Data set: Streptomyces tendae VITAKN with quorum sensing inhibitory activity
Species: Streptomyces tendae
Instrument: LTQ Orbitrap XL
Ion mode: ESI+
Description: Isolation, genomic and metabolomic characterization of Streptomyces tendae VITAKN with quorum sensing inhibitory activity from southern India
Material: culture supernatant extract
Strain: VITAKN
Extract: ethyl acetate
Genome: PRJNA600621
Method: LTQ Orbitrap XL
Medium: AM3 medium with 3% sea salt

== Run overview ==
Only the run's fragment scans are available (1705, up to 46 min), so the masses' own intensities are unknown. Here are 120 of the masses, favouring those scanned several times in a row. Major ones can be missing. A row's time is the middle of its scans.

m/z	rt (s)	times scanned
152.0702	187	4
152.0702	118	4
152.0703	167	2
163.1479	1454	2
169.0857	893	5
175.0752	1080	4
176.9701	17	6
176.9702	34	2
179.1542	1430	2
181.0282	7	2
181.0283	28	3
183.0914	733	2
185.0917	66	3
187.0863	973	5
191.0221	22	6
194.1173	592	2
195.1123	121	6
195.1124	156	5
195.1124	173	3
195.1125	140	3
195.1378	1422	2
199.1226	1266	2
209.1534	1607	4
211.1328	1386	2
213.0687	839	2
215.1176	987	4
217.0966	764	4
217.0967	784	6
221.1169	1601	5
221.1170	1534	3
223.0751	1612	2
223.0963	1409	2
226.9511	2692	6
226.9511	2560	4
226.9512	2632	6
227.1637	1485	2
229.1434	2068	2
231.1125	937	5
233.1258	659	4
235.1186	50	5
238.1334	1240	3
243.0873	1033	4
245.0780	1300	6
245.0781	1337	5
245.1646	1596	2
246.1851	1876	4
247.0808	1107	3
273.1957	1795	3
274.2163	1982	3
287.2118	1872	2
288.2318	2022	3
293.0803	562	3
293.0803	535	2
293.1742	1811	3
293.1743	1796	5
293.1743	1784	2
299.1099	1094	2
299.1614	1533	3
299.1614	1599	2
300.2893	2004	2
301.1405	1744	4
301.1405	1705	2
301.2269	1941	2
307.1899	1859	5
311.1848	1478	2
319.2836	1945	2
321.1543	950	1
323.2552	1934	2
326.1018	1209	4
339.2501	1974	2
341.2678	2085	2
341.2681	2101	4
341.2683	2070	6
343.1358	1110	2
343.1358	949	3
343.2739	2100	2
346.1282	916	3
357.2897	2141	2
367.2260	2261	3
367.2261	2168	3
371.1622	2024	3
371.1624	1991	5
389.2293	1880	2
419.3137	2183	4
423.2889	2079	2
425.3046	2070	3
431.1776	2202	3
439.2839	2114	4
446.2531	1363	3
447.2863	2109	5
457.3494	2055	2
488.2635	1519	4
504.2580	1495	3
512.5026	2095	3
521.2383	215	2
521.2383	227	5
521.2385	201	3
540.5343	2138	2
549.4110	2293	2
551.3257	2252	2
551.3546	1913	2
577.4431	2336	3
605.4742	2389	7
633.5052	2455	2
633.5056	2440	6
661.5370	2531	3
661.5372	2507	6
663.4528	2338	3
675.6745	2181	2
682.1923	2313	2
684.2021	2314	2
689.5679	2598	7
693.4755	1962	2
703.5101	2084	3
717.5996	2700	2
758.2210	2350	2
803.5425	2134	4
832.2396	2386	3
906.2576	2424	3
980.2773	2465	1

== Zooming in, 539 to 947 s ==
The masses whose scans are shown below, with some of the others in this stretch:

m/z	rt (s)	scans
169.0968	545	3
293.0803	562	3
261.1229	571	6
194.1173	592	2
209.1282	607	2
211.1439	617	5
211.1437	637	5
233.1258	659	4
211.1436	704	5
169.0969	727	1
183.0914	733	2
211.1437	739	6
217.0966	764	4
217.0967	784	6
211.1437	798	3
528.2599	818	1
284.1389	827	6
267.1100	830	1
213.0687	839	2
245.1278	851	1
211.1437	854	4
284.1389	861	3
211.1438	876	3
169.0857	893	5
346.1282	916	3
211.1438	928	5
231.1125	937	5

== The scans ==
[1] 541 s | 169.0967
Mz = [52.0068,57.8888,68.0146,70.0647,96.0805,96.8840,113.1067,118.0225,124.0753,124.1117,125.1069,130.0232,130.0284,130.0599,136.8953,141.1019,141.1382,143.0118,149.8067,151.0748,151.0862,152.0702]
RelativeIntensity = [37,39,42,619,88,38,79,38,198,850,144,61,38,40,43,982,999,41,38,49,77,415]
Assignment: Likely formula C8H12N2O2 ([M+H]+, ion C8H13N2O2+). (p = 0.74). Class: Carboxylic acids and derivatives.
Ranked candidates for C8H12N2O2 [M+H]+: Cyclo(-Ala-Pro), CC1N=C(O)C2CCCN2C1=O 32%; something else 68%
Peaks: 70.0647 C4H8N+ (C4H5NO2 lost); 96.0805 C6H10N+ (C2H3NO2 lost); 113.1067 C6H13N2+ (C2O2 lost); 124.0753 C7H10NO+ (CH3NO lost); 125.1069 C7H13N2+ (CO2 lost); 141.1019 C7H13N2O+ (CO lost); 151.0862 C8H11N2O+ (H2O lost); 152.0702 C8H10NO2+ (NH3 lost)

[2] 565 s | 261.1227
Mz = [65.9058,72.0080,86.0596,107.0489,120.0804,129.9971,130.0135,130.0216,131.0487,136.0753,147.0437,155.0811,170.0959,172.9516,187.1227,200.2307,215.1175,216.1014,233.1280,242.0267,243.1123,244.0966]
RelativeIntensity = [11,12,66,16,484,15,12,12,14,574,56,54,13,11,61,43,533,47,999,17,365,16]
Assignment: Likely formula C14H16N2O3 ([M+H]+, ion C14H17N2O3+). (p = 0.93). Class: Carboxylic acids and derivatives.
Ranked candidates for C14H16N2O3 [M+H]+: cyclo(-L-Phe-D-6-Hyp), O=C1C(Cc2ccccc2)N=C(O)C2(O)CCCN12 18%; cyclo(Phe-4-Hyp), O=C1C(Cc2ccccc2)N=C(O)C2CC(O)CN12 13%; cyclo(tyrosyl-prolyl), O=C1NC(Cc2ccc(O)cc2)C(=O)N2CCCC12 13%; O=C1NC(Cc2ccccc2)C(=O)N2CCC(O)C12 5%; 3S-hydroxylcyclo(S-Pro-S-Phe), O=C1NC(Cc2ccccc2)C(=O)N2C(O)CCC12 4%; something else 47%
Peaks: 86.0596 C4H8NO+; 120.0804 C8H10N+; 136.0753 C8H10NO+; 147.0437 C9H7O2+; 155.0811 C7H11N2O2+; 187.1227 C12H15N2+ (C2H2O3 lost); 215.1175 C13H15N2O+ (CH2O2 lost); 216.1014 C13H14NO2+ (CH3NO lost); 233.1280 C13H17N2O2+ (CO lost); 243.1123 C14H15N2O2+ (H2O lost)

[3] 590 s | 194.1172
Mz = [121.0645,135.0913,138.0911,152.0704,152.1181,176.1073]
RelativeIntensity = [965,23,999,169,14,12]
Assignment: Likely formula C11H15NO2 ([M+H]+, ion C11H16NO2+). (p = 0.87). Class: Phenols.
Ranked candidates for C11H15NO2 [M+H]+: N-[2-(4-hydroxyphenyl)ethyl]propanamide, CCC(=O)NCCc1ccc(O)cc1 13%; something else 87%
Peaks: 121.0645 C8H9O+ (C3H7NO lost); 138.0911 C8H12NO+ (C3H4O lost); 152.0704 C8H10NO2+ (C3H6 lost)

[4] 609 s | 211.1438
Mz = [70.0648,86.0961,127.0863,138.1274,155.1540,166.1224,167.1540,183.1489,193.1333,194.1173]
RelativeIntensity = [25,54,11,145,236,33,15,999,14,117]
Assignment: Likely formula C11H18N2O2 ([M+H]+, ion C11H19N2O2+). (p = 0.86). Class: Carboxylic acids and derivatives.
Peaks: 86.0961 C5H12N+; 138.1274 C9H16N+ (C2H3NO2 lost); 155.1540 C9H19N2+ (C2O2 lost); 183.1489 C10H19N2O+ (CO lost); 194.1173 C11H16NO2+ (NH3 lost)

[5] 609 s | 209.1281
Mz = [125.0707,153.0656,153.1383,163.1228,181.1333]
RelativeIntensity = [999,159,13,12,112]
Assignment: Ion formula C11H17N2O2+; adduct and structure open. (p = 0.97).
Peaks: 125.0707 C6H9N2O+ (C5H8O lost); 153.0656 C7H9N2O2+ (C4H8 lost); 181.1333 C10H17N2O+ (CO lost)

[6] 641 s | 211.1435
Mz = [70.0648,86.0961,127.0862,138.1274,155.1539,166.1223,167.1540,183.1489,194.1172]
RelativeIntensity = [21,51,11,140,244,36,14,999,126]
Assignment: Likely formula C11H18N2O2 ([M+H]+, ion C11H19N2O2+). (p = 0.86). Class: Carboxylic acids and derivatives.
Peaks: 86.0961 C5H12N+; 138.1274 C9H16N+ (C2H3NO2 lost); 155.1539 C9H19N2+ (C2O2 lost); 183.1489 C10H19N2O+ (CO lost); 194.1172 C11H16NO2+ (NH3 lost)

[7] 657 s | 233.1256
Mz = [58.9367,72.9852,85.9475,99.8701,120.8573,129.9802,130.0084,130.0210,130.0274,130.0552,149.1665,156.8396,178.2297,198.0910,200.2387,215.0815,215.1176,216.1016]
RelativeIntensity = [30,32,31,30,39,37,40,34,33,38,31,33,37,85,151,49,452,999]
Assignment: Ion formula C11H18N2NaO2+; adduct and structure open. Another ion of the same compound would help confirm this.

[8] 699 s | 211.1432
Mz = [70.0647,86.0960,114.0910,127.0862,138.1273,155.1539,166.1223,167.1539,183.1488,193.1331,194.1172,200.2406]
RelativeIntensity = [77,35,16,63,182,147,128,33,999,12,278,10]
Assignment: Likely formula C11H18N2O2 ([M+H]+, ion C11H19N2O2+). (p = 0.86). Class: Carboxylic acids and derivatives.
Peaks: 70.0647 C4H8N+; 127.0862 C6H11N2O+ (C5H8O lost); 138.1273 C9H16N+ (C2H3NO2 lost); 155.1539 C9H19N2+ (C2O2 lost); 166.1223 C10H16NO+ (CH3NO lost); 183.1488 C10H19N2O+ (CO lost); 194.1172 C11H16NO2+ (NH3 lost)

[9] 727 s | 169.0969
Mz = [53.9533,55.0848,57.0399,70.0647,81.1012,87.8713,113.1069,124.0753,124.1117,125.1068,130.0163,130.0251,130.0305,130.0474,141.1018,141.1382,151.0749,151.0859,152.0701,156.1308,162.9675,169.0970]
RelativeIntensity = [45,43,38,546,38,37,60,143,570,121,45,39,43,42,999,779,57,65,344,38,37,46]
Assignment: Likely formula C8H12N2O2 ([M+H]+, ion C8H13N2O2+). (p = 0.74). Class: Carboxylic acids and derivatives.
Ranked candidates for C8H12N2O2 [M+H]+: Cyclo(-Ala-Pro), CC1N=C(O)C2CCCN2C1=O 32%; something else 68%
Peaks: 70.0647 C4H8N+ (C4H5NO2 lost); 113.1069 C6H13N2+ (C2O2 lost); 124.0753 C7H10NO+ (CH3NO lost); 125.1068 C7H13N2+ (CO2 lost); 141.1018 C7H13N2O+ (CO lost); 151.0859 C8H11N2O+ (H2O lost); 152.0701 C8H10NO2+ (NH3 lost); 169.0970 precursor

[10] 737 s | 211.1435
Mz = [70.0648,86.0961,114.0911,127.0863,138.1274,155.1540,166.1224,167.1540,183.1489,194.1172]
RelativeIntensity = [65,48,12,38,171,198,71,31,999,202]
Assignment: Likely formula C11H18N2O2 ([M+H]+, ion C11H19N2O2+). (p = 0.86). Class: Carboxylic acids and derivatives.
Peaks: 70.0648 C4H8N+; 86.0961 C5H12N+; 138.1274 C9H16N+ (C2H3NO2 lost); 155.1540 C9H19N2+ (C2O2 lost); 166.1224 C10H16NO+ (CH3NO lost); 183.1489 C10H19N2O+ (CO lost); 194.1172 C11H16NO2+ (NH3 lost)

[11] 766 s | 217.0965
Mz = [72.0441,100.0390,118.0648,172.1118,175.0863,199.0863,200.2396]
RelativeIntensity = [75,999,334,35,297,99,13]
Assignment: Tentatively N-Acetyl-beta-oxotryptamine, CC(=O)NCC(=O)c1c[nH]c2ccccc12 (C12H12N2O2, [M+H]+). (p = 0.51).
Ranked candidates for C12H12N2O2 [M+H]+: N-Acetyl-beta-oxotryptamine, CC(=O)NCC(=O)c1c[nH]c2ccccc12 51%; C#Cc1ccccc1NC(=O)CNC(C)=O (in silico) 5%; something else 44%
Peaks: 72.0441 C3H6NO+; 100.0390 C4H6NO2+; 118.0648 C8H8N+ (C4H5NO2 lost); 175.0863 C10H11N2O+ (C2H2O lost); 199.0863 C12H11N2O+ (H2O lost)

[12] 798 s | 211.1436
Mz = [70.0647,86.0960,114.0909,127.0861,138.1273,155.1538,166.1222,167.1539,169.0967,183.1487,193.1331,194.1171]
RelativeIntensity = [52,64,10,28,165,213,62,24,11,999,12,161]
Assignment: Likely formula C11H18N2O2 ([M+H]+, ion C11H19N2O2+). (p = 0.86). Class: Carboxylic acids and derivatives.
Peaks: 70.0647 C4H8N+; 86.0960 C5H12N+; 138.1273 C9H16N+ (C2H3NO2 lost); 155.1538 C9H19N2+ (C2O2 lost); 166.1222 C10H16NO+ (CH3NO lost); 183.1487 C10H19N2O+ (CO lost); 194.1171 C11H16NO2+ (NH3 lost)

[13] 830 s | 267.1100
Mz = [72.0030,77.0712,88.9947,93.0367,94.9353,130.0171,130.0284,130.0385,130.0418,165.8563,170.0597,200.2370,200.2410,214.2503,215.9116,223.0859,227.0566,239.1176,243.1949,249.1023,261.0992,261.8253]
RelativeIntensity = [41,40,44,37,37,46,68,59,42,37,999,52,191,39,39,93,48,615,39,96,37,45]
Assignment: Ion formula probably C16H15N2O2+. Another ion of the same compound would help confirm this. (p = 0.62).
Peaks: 170.0597 C11H8NO+ (C5H7NO lost); 223.0859 C14H11N2O+ (C2H4O lost); 239.1176 C15H15N2O+ (CO lost); 249.1023 C16H13N2O+ (H2O lost)

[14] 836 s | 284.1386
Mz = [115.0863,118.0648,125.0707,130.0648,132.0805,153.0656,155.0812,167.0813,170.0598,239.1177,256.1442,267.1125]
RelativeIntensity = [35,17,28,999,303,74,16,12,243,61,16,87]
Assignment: cyclo(L-Trp-L-Pro), O=C1NC(Cc2c[nH]c3ccccc23)C(=O)N2CCCC12 or a close isomer (C16H17N3O2, [M+H]+). (p = 0.94). Class: Carboxylic acids and derivatives.
Peaks: 130.0648 C9H8N+; 132.0805 C9H10N+; 153.0656 C7H9N2O2+; 170.0598 C11H8NO+; 239.1177 C15H15N2O+ (CH3NO lost); 267.1125 C16H15N2O2+ (NH3 lost)

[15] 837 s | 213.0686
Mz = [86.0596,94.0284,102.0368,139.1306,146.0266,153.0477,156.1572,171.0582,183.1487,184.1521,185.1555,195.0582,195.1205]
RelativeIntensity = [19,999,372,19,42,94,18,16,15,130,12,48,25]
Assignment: Tentatively S-(2-acetamidoethyl) 1H-pyrrole-2-carbothioate, CC(=O)NCCSC(=O)c1ccc[nH]1 or a related isomer (C9H12N2O2S, [M+H]+). (p = 0.51). Class: Pyrroles.
Ranked candidates for C9H12N2O2S [M+H]+: S-(2-acetamidoethyl) 1H-pyrrole-2-carbothioate, CC(=O)NCCSC(=O)c1ccc[nH]1 35%; something else 65%
Peaks: 94.0284 C5H4NO+; 102.0368 C4H8NS+; 146.0266 C5H8NO2S+ (C4H5N lost); 153.0477 C7H9N2S+ (C2H4O2 lost); 195.0582 C9H11N2OS+ (H2O lost)

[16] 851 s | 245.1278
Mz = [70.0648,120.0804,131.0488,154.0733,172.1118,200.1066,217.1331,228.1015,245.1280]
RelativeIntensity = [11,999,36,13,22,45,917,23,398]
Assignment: Tentatively cyclo(L-Phe-D-Pro), O=C1NC(Cc2ccccc2)C(=O)N2CCCC12 or a related isomer (C14H16N2O2, [M+H]+). (p = 0.66). Class: Carboxylic acids and derivatives.
Ranked candidates for C14H16N2O2 [M+H]+: cyclo(L-Phe-D-Pro), O=C1NC(Cc2ccccc2)C(=O)N2CCCC12 48%; something else 52%
Peaks: 120.0804 C8H10N+; 200.1066 C13H14NO+ (CH3NO lost); 217.1331 C13H17N2O+ (CO lost); 245.1280 precursor

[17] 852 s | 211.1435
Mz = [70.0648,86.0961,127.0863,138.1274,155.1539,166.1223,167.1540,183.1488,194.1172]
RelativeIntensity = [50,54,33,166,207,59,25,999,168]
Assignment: Likely formula C11H18N2O2 ([M+H]+, ion C11H19N2O2+). (p = 0.86). Class: Carboxylic acids and derivatives.
Peaks: 70.0648 C4H8N+; 86.0961 C5H12N+; 138.1274 C9H16N+ (C2H3NO2 lost); 155.1539 C9H19N2+ (C2O2 lost); 166.1223 C10H16NO+ (CH3NO lost); 183.1488 C10H19N2O+ (CO lost); 194.1172 C11H16NO2+ (NH3 lost)

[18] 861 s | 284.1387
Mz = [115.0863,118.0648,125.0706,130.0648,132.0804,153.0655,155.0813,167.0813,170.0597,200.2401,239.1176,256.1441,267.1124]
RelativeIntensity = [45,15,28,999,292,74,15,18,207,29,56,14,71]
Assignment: cyclo(L-Trp-L-Pro), O=C1NC(Cc2c[nH]c3ccccc23)C(=O)N2CCCC12 or a close isomer (C16H17N3O2, [M+H]+). (p = 0.94). Class: Carboxylic acids and derivatives.
Peaks: 115.0863 C5H11N2O+; 130.0648 C9H8N+; 132.0804 C9H10N+; 153.0655 C7H9N2O2+; 170.0597 C11H8NO+; 239.1176 C15H15N2O+ (CH3NO lost); 267.1124 C16H15N2O2+ (NH3 lost)

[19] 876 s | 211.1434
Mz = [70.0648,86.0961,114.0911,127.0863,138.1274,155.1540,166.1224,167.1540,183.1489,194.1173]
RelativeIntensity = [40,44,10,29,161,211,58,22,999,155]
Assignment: Likely formula C11H18N2O2 ([M+H]+, ion C11H19N2O2+). (p = 0.86). Class: Carboxylic acids and derivatives.
Peaks: 70.0648 C4H8N+; 86.0961 C5H12N+; 138.1274 C9H16N+ (C2H3NO2 lost); 155.1540 C9H19N2+ (C2O2 lost); 166.1224 C10H16NO+ (CH3NO lost); 183.1489 C10H19N2O+ (CO lost); 194.1173 C11H16NO2+ (NH3 lost)

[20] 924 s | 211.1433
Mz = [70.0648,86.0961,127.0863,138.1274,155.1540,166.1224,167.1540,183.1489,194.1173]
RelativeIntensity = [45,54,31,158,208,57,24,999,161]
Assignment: Likely formula C11H18N2O2 ([M+H]+, ion C11H19N2O2+). (p = 0.86). Class: Carboxylic acids and derivatives.
Peaks: 70.0648 C4H8N+; 86.0961 C5H12N+; 138.1274 C9H16N+ (C2H3NO2 lost); 155.1540 C9H19N2+ (C2O2 lost); 166.1224 C10H16NO+ (CH3NO lost); 183.1489 C10H19N2O+ (CO lost); 194.1173 C11H16NO2+ (NH3 lost)

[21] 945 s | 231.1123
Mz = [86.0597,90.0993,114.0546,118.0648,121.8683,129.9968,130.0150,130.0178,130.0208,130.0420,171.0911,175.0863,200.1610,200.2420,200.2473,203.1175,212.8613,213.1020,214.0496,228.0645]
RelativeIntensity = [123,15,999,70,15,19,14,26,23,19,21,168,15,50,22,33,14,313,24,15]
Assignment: Likely formula C13H14N2O2 ([M+H]+, ion C13H15N2O2+). (p = 0.97).
Ranked candidates for C13H14N2O2 [M+H]+: N-[2-(1H-indol-3-yl)-2-oxoethyl]propanamide, CCC(=O)NCC(=O)c1c[nH]c2ccccc12 48%; something else 52%
Peaks: 86.0597 C4H8NO+; 114.0546 C5H8NO2+; 118.0648 C8H8N+; 175.0863 C10H11N2O+ (C3H4O lost); 213.1020 C13H13N2O+ (H2O lost)

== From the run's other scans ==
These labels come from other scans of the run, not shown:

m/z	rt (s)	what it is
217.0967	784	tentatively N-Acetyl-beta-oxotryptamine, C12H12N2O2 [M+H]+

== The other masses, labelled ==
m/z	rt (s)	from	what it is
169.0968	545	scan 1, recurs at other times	probably C8H12N2O2 [M+H]+ (perhaps background, or a peak's tail)
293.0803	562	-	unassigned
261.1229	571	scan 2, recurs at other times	probably C14H16N2O3 [M+H]+ (perhaps background, or a peak's tail)
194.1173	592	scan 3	probably C11H15NO2 [M+H]+
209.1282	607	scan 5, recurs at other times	C11H17N2O2+ (perhaps background, or a peak's tail)
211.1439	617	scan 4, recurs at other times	probably C11H18N2O2 [M+H]+ (perhaps background, or a peak's tail)
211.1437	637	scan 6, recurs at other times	probably C11H18N2O2 [M+H]+ (perhaps background, or a peak's tail)
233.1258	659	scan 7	probably C11H18N2NaO2+
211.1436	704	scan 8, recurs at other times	probably C11H18N2O2 [M+H]+ (perhaps background, or a peak's tail)
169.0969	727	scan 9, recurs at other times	probably C8H12N2O2 [M+H]+ (perhaps background, or a peak's tail)
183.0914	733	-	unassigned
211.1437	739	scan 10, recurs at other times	probably C11H18N2O2 [M+H]+ (perhaps background, or a peak's tail)
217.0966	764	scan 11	tentatively N-Acetyl-beta-oxotryptamine, C12H12N2O2 [M+H]+
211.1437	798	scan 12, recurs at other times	probably C11H18N2O2 [M+H]+ (perhaps background, or a peak's tail)
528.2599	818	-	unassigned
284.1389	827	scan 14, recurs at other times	cyclo(L-Trp-L-Pro) or an isomer, C16H17N3O2 [M+H]+ (perhaps background, or a peak's tail)
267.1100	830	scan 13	tentatively C16H15N2O2+
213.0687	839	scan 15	tentatively S-(2-acetamidoethyl) 1H-pyrrole-2-carbothioate or an isomer, C9H12N2O2S [M+H]+
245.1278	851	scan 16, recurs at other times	tentatively cyclo(L-Phe-D-Pro) or an isomer, C14H16N2O2 [M+H]+ (perhaps background, or a peak's tail)
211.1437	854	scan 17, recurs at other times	probably C11H18N2O2 [M+H]+ (perhaps background, or a peak's tail)
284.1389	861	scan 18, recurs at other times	cyclo(L-Trp-L-Pro) or an isomer, C16H17N3O2 [M+H]+ (perhaps background, or a peak's tail)
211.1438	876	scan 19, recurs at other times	probably C11H18N2O2 [M+H]+ (perhaps background, or a peak's tail)
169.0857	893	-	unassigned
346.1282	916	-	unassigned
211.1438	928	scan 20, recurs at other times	probably C11H18N2O2 [M+H]+ (perhaps background, or a peak's tail)
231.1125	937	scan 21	probably C13H14N2O2 [M+H]+